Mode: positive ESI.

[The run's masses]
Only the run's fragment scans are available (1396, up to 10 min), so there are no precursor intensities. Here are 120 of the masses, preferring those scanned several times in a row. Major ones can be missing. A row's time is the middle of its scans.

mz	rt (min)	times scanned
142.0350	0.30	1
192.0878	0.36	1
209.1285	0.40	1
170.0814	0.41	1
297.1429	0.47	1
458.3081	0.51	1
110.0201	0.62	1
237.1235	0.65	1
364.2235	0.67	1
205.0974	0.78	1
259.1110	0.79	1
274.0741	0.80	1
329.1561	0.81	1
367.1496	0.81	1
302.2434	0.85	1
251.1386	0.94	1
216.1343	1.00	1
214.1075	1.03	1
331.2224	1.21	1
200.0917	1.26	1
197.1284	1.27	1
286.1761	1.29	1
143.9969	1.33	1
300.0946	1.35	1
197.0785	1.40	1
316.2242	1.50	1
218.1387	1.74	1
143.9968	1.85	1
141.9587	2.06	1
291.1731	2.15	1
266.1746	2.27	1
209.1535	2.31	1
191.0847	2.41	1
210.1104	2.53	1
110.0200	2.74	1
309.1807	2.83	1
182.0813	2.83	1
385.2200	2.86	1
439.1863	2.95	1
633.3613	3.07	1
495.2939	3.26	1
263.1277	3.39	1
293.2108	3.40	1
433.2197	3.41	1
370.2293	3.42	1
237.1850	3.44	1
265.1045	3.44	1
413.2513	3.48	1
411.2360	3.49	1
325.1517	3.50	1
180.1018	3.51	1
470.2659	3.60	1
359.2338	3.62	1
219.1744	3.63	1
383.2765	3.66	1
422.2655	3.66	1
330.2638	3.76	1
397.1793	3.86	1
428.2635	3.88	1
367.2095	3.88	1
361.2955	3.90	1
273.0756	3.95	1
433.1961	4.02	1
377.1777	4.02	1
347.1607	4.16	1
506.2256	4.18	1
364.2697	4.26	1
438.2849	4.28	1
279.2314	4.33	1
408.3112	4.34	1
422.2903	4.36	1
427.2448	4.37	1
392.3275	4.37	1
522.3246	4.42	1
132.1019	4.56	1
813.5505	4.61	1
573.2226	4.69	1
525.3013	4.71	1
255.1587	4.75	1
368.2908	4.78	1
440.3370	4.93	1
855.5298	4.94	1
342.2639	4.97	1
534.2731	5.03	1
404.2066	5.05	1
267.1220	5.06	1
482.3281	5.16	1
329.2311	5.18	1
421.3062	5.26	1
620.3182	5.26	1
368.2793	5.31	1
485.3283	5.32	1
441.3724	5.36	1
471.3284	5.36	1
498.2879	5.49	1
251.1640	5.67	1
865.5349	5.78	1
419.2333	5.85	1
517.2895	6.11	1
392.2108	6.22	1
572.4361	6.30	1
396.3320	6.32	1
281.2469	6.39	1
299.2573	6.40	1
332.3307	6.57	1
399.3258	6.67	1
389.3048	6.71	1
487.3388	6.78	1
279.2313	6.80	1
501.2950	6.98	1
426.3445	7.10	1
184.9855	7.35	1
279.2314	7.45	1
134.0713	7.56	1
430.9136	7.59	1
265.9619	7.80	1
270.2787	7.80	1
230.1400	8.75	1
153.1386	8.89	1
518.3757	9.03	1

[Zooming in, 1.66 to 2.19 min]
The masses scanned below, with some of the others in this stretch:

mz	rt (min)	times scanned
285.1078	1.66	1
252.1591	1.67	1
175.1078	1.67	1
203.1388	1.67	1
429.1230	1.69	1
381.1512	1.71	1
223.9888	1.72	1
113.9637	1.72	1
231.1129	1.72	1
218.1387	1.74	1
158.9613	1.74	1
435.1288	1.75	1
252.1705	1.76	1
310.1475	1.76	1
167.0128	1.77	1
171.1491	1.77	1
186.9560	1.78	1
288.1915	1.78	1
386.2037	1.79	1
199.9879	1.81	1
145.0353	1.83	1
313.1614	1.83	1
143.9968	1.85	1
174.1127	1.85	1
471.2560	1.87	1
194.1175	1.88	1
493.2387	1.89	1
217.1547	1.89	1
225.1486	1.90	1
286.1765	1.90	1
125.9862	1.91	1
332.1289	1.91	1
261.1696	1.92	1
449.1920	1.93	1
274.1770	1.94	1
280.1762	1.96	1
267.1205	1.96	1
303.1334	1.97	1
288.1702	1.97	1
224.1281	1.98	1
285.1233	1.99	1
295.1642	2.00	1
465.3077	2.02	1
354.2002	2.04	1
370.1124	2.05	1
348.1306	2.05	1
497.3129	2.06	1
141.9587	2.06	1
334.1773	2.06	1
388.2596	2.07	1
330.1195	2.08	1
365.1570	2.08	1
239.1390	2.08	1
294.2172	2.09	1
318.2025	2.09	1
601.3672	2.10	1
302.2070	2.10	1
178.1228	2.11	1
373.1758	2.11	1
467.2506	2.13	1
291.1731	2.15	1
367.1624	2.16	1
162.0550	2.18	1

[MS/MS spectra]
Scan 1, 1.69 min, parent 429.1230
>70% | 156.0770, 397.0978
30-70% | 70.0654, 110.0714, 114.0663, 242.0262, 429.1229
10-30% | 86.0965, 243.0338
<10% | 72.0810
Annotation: Precursor loses CH4O to 397.0978. Ranked ion formulas (unconfirmed): C20H21N4O5S+, score 0.51. If right, neutral C20H20N4O5S, [M+H]+. Under C20H21N4O5S+: fragment formulas: 397.0978 C19H17N4O4S+, 243.0338 C11H7N4OS+, 156.0770 C6H10N3O2+, 114.0663 C4H8N3O+, 110.0714 C5H8N3+, 86.0965 C5H12N+, 72.0810 C4H10N+, 70.0654 C4H8N+. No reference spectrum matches.

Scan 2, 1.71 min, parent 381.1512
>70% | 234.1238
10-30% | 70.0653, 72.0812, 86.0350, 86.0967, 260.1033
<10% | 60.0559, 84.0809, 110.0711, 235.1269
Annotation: Low-mass fragments fit 86.0967 C5H12N+, 84.0809 C5H10N+, 72.0812 C4H10N+, 70.0653 C4H8N+. Possible markers: 86.0967 (leucine or isoleucine immonium). No confident formula. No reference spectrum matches.

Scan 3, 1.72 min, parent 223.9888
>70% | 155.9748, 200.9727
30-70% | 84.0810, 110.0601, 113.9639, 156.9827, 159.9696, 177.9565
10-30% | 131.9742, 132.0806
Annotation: Reads as inorganic or metal-containing ion.

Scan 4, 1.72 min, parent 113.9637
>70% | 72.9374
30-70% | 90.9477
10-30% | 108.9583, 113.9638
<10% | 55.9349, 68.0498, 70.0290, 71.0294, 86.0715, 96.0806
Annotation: Probably not a sample metabolite as such: iron adduct ion, FeC2H4NO+.

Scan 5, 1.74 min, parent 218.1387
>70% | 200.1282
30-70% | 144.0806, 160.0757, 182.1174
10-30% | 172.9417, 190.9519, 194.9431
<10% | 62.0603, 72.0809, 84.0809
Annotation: The ion is C10H20NO4+.

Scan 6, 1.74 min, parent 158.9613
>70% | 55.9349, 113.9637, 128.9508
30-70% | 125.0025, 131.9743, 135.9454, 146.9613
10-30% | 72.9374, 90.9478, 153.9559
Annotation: Reads as salt cluster ion.

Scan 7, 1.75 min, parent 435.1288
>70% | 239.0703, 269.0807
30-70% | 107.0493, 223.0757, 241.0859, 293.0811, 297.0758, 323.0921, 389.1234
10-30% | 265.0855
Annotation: Precursor loses CH2O2 to 389.1234. Low-mass fragments fit 107.0493 C7H7O+. No confident formula. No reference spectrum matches.

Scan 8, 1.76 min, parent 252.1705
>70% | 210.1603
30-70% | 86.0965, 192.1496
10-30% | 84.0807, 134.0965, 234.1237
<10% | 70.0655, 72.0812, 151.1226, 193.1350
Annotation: Precursor loses C2H2O to 210.1603, C2H4O2 to 192.1496. Ranked ion formulas (unconfirmed): C13H22N3O2+, score 0.88. If right, neutral C13H21N3O2, [M+H]+. Under C13H22N3O2+: assigned ions: 210.1603 C11H20N3O+, 192.1496 C11H18N3+, 151.1226 C9H15N2+, 134.0965 C9H12N+, 86.0965 C5H12N+, 84.0807 C5H10N+, 72.0812 C4H10N+, 70.0655 C4H8N+. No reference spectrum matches.

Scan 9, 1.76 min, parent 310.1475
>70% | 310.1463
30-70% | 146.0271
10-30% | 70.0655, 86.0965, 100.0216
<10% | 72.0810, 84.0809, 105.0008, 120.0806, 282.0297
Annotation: Ion formula probably C16H24NO3S+. A better scan would help confirm this.
Candidates for C16H23NO3S [M+H]+, with the chance of each:
- CCC(C)(C)c1ccc(OCC2NC(C(=O)O)CS2)cc1: 0.15
- Cc1ccc(C(C)(C)C)c(OCC2NC(C(=O)O)CS2)c1: 0.03
- none of these: 0.82
Peak formulas, by exact mass:
- 70.0655: C4H8N+
- 72.0810: C4H10N+
- 84.0809: C5H10N+
- 86.0965: C5H12N+
- 100.0216: C4H6NS+
- 105.0008: C3H5O2S+
- 120.0806: C8H10N+ (loss of C8H14O3S)
- 146.0271: C5H8NO2S+ (loss of C11H16O)
- 310.1463: C16H24NO3S+ (precursor)

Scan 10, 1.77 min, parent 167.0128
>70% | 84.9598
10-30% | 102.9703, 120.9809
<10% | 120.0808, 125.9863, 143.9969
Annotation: Reads as inorganic or metal-containing ion.

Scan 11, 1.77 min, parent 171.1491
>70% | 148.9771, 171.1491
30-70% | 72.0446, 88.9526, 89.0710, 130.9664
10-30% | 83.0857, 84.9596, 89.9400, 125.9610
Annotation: Ion formula probably C9H19N2O+. Much of the strong signal is not assigned to this ion.

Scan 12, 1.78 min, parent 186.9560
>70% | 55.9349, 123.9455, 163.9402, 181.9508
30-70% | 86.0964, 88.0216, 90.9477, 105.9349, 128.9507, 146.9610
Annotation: Reads as inorganic or metal-containing ion.

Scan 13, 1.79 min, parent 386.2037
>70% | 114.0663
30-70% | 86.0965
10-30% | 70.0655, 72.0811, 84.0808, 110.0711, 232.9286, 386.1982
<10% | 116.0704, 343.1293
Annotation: Ion formula probably C19H29N3NaO4+. This ion alone may not settle the call.
Peak formulas, by exact mass:
- 70.0655: C4H8N+
- 72.0811: C4H10N+
- 84.0808: C5H10N+
- 86.0965: C5H12N+
- 110.0711: C5H8N3+
- 114.0663: C4H8N3O+

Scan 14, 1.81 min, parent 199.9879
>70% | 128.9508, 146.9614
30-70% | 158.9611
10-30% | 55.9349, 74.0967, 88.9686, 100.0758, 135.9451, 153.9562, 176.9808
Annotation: Reads as inorganic or metal-containing ion.

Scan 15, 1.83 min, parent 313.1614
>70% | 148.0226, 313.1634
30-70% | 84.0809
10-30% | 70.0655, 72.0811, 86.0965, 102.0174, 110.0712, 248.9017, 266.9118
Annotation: Low-mass fragments fit 110.0712 C5H8N3+, 86.0965 C5H12N+, 84.0809 C5H10N+, 72.0811 C4H10N+, 70.0655 C4H8N+. Possible markers: 86.0965 (leucine or isoleucine immonium), 84.0809 (lysine or pipecolate immonium), 70.0655 (proline immonium). No confident formula. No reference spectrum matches.

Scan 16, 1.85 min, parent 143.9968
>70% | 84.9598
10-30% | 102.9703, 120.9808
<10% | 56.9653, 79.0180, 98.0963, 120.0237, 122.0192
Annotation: Reads as inorganic or metal-containing ion.

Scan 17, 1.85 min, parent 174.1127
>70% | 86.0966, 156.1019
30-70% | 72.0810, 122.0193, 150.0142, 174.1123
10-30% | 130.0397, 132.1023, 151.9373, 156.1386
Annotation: Likely formula C8H15NO3 ([M+H]+, ion C8H16NO3+).
Peak formulas, by exact mass:
- 72.0810: C4H10N+ (loss of C4H6O3)
- 86.0966: C5H12N+ (loss of C3H4O3)
- 132.1023: C6H14NO2+ (loss of C2H2O)
- 156.1019: C8H14NO2+ (loss of H2O)
- 174.1123: C8H16NO3+ (precursor)

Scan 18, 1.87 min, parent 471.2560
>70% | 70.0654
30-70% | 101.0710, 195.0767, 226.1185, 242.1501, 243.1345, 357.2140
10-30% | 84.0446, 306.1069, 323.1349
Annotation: Likely formula C20H34N6O7 ([M+H]+, ion C20H35N6O7+).
Candidates for C20H34N6O7 [M+H]+, with the chance of each:
- CC(C)CC(NC(=O)C(CCC(N)=O)NC(=O)C1CCCN1C(=O)C(N)CC(N)=O)C(=O)O (in silico): 0.09
- CCC(C)C(NC(=O)C(CCC(N)=O)NC(=O)C1CCCN1C(=O)C(N)CC(N)=O)C(=O)O (in silico): 0.04
- none of these: 0.87
Peak formulas, by exact mass:
- 70.0654: C4H8N+
- 84.0446: C4H6NO+
- 101.0710: C4H9N2O+
- 195.0767: C9H11N2O3+
- 226.1185: C10H16N3O3+
- 242.1501: C11H20N3O3+
- 323.1349: C14H19N4O5+ (loss of C6H16N2O2)
- 357.2140: C16H29N4O5+ (loss of C4H6N2O2)

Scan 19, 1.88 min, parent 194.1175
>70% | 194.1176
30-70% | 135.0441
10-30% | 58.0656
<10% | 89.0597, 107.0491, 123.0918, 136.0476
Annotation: [M]+ of C11H16NO2; best candidate, uncertain: (4-carboxyphenyl)methyl-trimethylazanium, C[N+](C)(C)Cc1ccc(C(=O)O)cc1.
Candidates for C11H16NO2 [M]+, with the chance of each:
- (4-carboxyphenyl)methyl-trimethylazanium, C[N+](C)(C)Cc1ccc(C(=O)O)cc1: 0.58
- (3-carboxyphenyl)methyl-trimethylazanium, C[N+](C)(C)Cc1cccc(C(=O)O)c1: 0.06
- none of these: 0.36
Peak formulas, by exact mass:
- 58.0656: C3H8N+ (loss of C8H8O2)
- 107.0491: C7H7O+ (loss of C4H9NO)
- 135.0441: C8H7O2+ (loss of C3H9N)
- 194.1176: C11H16NO2+ (precursor)

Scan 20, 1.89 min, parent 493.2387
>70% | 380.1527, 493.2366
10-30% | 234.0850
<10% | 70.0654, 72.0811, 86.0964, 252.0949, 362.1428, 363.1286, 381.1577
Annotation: Elutes with scan 18, and the two masses fit one molecule, C20H34N6O7, as [M+H]+ there and [M+Na]+ here. So this ion is probably C20H34N6NaO7+.
Candidates for C20H34N6O7 [M+Na]+, with the chance of each:
- CCC(C)C(NC(=O)C(CCC(N)=O)NC(=O)C1CCCN1C(=O)C(N)CC(N)=O)C(=O)O (in silico): 0.10
- none of these: 0.90
Peak formulas, by exact mass:
- 70.0654: C4H8N+
- 72.0811: C4H10N+
- 86.0964: C5H12N+
- 234.0850: C9H13N3NaO3+
- 362.1428: C14H21N5NaO5+ (loss of C6H13NO2)
- 363.1286: C14H20N4NaO6+ (loss of C6H14N2O)
- 380.1527: C14H23N5NaO6+ (loss of C6H11NO)
- 493.2366: C20H34N6NaO7+ (precursor)

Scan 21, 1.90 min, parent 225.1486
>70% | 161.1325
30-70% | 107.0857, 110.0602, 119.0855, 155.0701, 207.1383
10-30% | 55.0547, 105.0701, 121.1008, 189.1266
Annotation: Level 4: C13H21O3+.
Peak formulas, by exact mass:
- 55.0547: C4H7+ (loss of C9H14O3)
- 105.0701: C8H9+ (loss of C5H12O3)
- 107.0857: C8H11+ (loss of C5H10O3)
- 119.0855: C9H11+ (loss of C4H10O3)
- 121.1008: C9H13+ (loss of C4H8O3)
- 155.0701: C8H11O3+ (loss of C5H10)
- 161.1325: C12H17+ (loss of CH2O2 + H2O)
- 189.1266: C13H17O+ (loss of 2 H2O)
- 207.1383: C13H19O2+ (loss of H2O)

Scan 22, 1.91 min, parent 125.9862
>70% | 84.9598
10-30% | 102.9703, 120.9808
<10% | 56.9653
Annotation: Probably not a sample metabolite as such: calcium adduct ion, CaC3H4NO2+.

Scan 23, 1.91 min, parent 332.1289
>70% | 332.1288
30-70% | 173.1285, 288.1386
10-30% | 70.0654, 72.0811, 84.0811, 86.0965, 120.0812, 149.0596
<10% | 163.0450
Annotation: Ion formula probably C16H23NNaO3S+. This ion alone may not settle the call.
Peak formulas, by exact mass:
- 70.0654: C4H8N+
- 72.0811: C4H10N+
- 84.0811: C5H10N+
- 86.0965: C5H12N+
- 120.0812: C8H10N+
- 149.0596: C9H9O2+ (loss of C7H14NNaOS)
- 163.0450: C9H9NS+•
- 288.1386: C15H23NNaOS+ (loss of CO2)
- 332.1288: C16H23NNaO3S+ (precursor)

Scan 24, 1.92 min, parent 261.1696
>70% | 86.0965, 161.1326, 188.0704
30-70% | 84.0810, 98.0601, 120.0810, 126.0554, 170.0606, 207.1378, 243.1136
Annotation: Precursor loses 3 H2O to 207.1378. Low-mass fragments fit 120.0810 C8H10N+, 98.0601 C5H8NO+, 86.0965 C5H12N+, 84.0810 C5H10N+. Possible markers: 120.0810 (phenylalanine immonium), 86.0965 (leucine or isoleucine immonium), 84.0810 (lysine or pipecolate immonium). No confident formula. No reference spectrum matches.

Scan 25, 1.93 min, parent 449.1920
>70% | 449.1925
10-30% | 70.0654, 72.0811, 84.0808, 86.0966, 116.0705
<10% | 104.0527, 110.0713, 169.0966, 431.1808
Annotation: Precursor loses H2O to 431.1808. Low-mass fragments fit 116.0705 C5H10NO2+, 110.0713 C5H8N3+, 86.0966 C5H12N+, 84.0808 C5H10N+, 72.0811 C4H10N+, 70.0654 C4H8N+. Possible markers: 110.0713 (histidine immonium), 86.0966 (leucine or isoleucine immonium), 84.0808 (lysine or pipecolate immonium). No confident formula. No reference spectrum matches.

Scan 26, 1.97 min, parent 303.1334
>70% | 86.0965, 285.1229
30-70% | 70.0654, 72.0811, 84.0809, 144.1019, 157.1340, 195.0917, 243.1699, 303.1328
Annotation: C16H19N2O4+ fits the precursor's mass; [M+H]+ of C16H18N2O4. Structure not assigned.
Peak formulas, by exact mass:
- 70.0654: C4H8N+
- 72.0811: C4H10N+
- 84.0809: C5H10N+
- 86.0965: C5H12N+
- 144.1019: C7H14NO2+ (loss of C9H5NO2)
- 195.0917: C13H11N2+ (loss of C3H8O4)
- 285.1229: C16H17N2O3+ (loss of H2O)
- 303.1328: C16H19N2O4+ (precursor)

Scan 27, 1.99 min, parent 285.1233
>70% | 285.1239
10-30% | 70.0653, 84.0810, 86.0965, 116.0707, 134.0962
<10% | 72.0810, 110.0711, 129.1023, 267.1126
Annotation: Elutes with scan 26, and together they fit one molecule, C16H18N2O4, as [M+H]+ there and [M+H-H2O]+ here. That would make the ion C16H17N2O3+.
Peak formulas, by exact mass:
- 70.0653: C4H8N+
- 72.0810: C4H10N+
- 84.0810: C5H10N+
- 116.0707: C5H10NO2+ (loss of C11H7NO)
- 134.0962: C9H12N+ (loss of C7H5NO3)
- 267.1126: C16H15N2O2+ (loss of H2O)
- 285.1239: C16H17N2O3+ (precursor)

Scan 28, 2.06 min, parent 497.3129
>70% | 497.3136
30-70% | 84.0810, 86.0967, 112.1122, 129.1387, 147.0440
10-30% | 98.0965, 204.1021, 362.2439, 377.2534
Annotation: Likely formula C28H40N4O4 ([M+H]+, ion C28H41N4O4+).
Candidates for C28H40N4O4 [M+H]+, with the chance of each:
- O=C1CC(c2ccc(O)cc2)NCCCNCCCCN(C(=O)CCc2ccc(O)cc2)CCCN1 (in silico): 0.20
- none of these: 0.80
Peak formulas, by exact mass:
- 84.0810: C5H10N+
- 86.0967: C5H12N+
- 98.0965: C6H12N+
- 112.1122: C7H14N+
- 129.1387: C7H17N2+
- 147.0440: C9H7O2+
- 204.1021: C12H14NO2+
- 362.2439: C20H32N3O3+ (loss of C8H9NO)
- 377.2534: C20H33N4O3+ (loss of C8H8O)
- 497.3136: C28H41N4O4+ (precursor)

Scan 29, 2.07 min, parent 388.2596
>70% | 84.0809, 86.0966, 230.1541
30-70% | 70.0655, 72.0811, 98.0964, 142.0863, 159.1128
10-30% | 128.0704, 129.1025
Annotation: Ranked ion formulas (unconfirmed): C22H34N3O3+, score 0.70. If right, neutral C22H33N3O3, [M+H]+. Under C22H34N3O3+: fragment formulas: 230.1541 C15H20NO+, 159.1128 C7H15N2O2+, 142.0863 C7H12NO2+, 129.1025 C6H13N2O+, 128.0704 C6H10NO2+, 98.0964 C6H12N+, 86.0966 C5H12N+, 84.0809 C5H10N+, 72.0811 C4H10N+, 70.0655 C4H8N+. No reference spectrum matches.

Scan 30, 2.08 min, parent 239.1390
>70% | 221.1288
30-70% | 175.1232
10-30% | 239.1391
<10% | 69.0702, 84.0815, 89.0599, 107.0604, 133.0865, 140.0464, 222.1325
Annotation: Likely formula C12H18N2O3 ([M+H]+, ion C12H19N2O3+). Likely class: Carboxylic acids and derivatives.
Peak formulas, by exact mass:
- 107.0604: C6H7N2+ (loss of C6H12O3)
- 175.1232: C11H15N2+ (loss of CH2O2 + H2O)
- 221.1288: C12H17N2O2+ (loss of H2O)
- 239.1391: C12H19N2O3+ (precursor)

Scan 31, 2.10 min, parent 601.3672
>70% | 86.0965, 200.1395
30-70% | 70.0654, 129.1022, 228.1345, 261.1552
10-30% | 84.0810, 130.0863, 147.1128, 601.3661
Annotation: Likely formula C26H48N8O8 ([M+H]+, ion C26H49N8O8+). Likely class: Polypeptides.
Peak formulas, by exact mass:
- 70.0654: C4H8N+
- 84.0810: C5H10N+
- 86.0965: C5H12N+
- 129.1022: C6H13N2O+
- 130.0863: C6H12NO2+
- 147.1128: C6H15N2O2+
- 200.1395: C9H18N3O2+
- 228.1345: C10H18N3O3+
- 261.1552: C10H21N4O4+
- 601.3661: C26H49N8O8+ (precursor)

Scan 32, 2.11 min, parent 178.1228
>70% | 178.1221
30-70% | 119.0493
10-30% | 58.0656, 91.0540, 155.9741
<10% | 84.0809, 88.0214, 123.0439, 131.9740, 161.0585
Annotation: The ion is C11H16NO+.
Candidates for C11H16NO [M]+, with the chance of each:
- trimethyl(phenacyl)azanium, C[N+](C)(C)CC(=O)c1ccccc1: 0.23
- (3-formylphenyl)methyl-trimethylazanium, C[N+](C)(C)Cc1cccc(C=O)c1: 0.18
- (2-formylphenyl)methyl-trimethylazanium, C[N+](C)(C)Cc1ccccc1C=O: 0.17
- (4-formylphenyl)methyl-trimethylazanium, C[N+](C)(C)Cc1ccc(C=O)cc1: 0.04
- none of these: 0.38
Peak formulas, by exact mass:
- 58.0656: C3H8N+ (loss of C8H8O)
- 84.0809: C5H10N+ (loss of C6H6O)
- 91.0540: C7H7+ (loss of C4H9NO)
- 119.0493: C8H7O+ (loss of C3H9N)
- 178.1221: C11H16NO+ (precursor)

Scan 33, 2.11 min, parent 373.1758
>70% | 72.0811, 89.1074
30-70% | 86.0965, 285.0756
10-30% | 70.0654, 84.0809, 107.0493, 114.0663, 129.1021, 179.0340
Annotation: Likely formula C20H24N2O5 ([M+H]+, ion C20H25N2O5+). Likely class: Flavonoids.
Candidates for C20H24N2O5 [M+H]+, with the chance of each:
- NCCCCNCc1c(O)cc2c(c1O)C(=O)CC(c1ccc(O)cc1)O2 (in silico): 0.12
- none of these: 0.88
Peak formulas, by exact mass:
- 70.0654: C4H8N+
- 72.0811: C4H10N+
- 84.0809: C5H10N+
- 86.0965: C5H12N+
- 89.1074: C4H13N2+
- 107.0493: C7H7O+
- 129.1021: C6H13N2O+
- 179.0340: C9H7O4+ (loss of C11H18N2O)
- 285.0756: C16H13O5+ (loss of C4H12N2)

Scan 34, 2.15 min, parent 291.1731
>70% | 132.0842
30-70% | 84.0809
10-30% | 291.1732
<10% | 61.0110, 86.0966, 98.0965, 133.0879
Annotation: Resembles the [M+H]+ spectrum of Met-Leu (CSCCC(N)C(=O)NC(CC(C)C)C(=O)O, m/z 263.1424); the precursor differs by +C2H4. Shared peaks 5, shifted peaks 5. Formula C13H26N2O3S, [M+H]+.
Peak formulas, by exact mass:
- 61.0110: C2H5S+
- 84.0809: C5H10N+
- 86.0966: C5H12N+
- 98.0965: C6H12N+ (loss of C7H15NO3S)
- 132.0842: C6H14NS+ (loss of C7H13NO3)
- 291.1732: C13H27N2O3S+ (precursor)

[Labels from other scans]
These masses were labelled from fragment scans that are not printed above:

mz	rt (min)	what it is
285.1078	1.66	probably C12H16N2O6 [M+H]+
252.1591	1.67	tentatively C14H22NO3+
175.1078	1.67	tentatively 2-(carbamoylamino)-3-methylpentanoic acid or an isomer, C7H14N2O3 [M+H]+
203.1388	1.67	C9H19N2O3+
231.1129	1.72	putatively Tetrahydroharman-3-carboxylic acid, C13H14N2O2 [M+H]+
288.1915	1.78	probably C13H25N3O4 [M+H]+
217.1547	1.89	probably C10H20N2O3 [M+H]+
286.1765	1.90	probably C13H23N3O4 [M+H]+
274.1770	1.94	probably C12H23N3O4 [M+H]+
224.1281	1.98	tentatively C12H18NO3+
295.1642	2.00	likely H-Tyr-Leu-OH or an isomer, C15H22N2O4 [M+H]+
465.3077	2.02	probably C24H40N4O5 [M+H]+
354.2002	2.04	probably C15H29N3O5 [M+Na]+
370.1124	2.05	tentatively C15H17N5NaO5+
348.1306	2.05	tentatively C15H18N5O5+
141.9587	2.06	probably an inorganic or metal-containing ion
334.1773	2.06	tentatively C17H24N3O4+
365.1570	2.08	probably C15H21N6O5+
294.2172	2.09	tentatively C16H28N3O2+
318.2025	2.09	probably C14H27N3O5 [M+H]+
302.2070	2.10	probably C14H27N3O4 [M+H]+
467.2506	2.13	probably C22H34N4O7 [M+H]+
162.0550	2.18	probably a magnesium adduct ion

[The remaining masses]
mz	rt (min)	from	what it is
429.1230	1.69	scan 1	unassigned
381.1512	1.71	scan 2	unassigned
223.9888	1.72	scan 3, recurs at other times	probably an inorganic or metal-containing ion (perhaps background, or a peak's tail)
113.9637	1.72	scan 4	probably an iron adduct ion
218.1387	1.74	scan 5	probably C10H20NO4+
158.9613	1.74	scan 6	probably a salt cluster ion
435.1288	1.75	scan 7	unassigned
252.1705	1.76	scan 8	unassigned
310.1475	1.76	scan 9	tentatively C16H24NO3S+
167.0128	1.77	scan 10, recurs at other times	probably an inorganic or metal-containing ion (perhaps background, or a peak's tail)
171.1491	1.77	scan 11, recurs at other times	tentatively C9H19N2O+ (the spectrum may be mixed) (perhaps background, or a peak's tail)
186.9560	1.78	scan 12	probably an inorganic or metal-containing ion
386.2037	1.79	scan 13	tentatively C19H29N3NaO4+
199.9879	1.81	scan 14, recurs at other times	probably an inorganic or metal-containing ion (perhaps background, or a peak's tail)
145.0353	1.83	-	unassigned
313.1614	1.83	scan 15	unassigned
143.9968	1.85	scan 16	probably an inorganic or metal-containing ion
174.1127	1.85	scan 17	probably C8H15NO3 [M+H]+
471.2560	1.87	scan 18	probably C20H34N6O7 [M+H]+
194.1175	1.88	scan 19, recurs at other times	tentatively (4-carboxyphenyl)methyl-trimethylazanium, C11H16NO2 [M]+, usually a lab contaminant (perhaps background, or a peak's tail)
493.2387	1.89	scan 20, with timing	probably [M+Na]+ of the molecule that gives 471.2560 (C20H34N6O7)
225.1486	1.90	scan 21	C13H21O3+
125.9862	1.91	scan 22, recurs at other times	probably a calcium adduct ion (perhaps background, or a peak's tail)
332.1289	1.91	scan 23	tentatively C16H23NNaO3S+
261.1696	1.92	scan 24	unassigned
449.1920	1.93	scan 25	unassigned
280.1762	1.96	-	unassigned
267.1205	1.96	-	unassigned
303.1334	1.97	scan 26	probably C16H18N2O4 [M+H]+
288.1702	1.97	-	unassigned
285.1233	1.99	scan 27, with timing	probably [M+H-H2O]+ of the molecule that gives 303.1334 (C16H18N2O4)
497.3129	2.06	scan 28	probably C28H40N4O4 [M+H]+
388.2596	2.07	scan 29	unassigned
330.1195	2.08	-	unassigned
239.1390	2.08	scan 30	probably C12H18N2O3 [M+H]+
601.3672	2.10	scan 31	probably C26H48N8O8 [M+H]+
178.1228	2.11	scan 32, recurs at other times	C11H16NO+ (perhaps background, or a peak's tail)
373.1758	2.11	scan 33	probably C20H24N2O5 [M+H]+
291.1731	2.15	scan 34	probably C13H26N2O3S [M+H]+
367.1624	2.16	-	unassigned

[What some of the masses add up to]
- At 1.87 min, 2 masses probably come from one molecule, C20H34N6O7: 471.2560 [M+H]+ and 493.2387 [M+Na]+.
- At 1.97 min, 2 masses probably come from one molecule, C16H18N2O4: 303.1334 [M+H]+ and 285.1233 [M+H-H2O]+.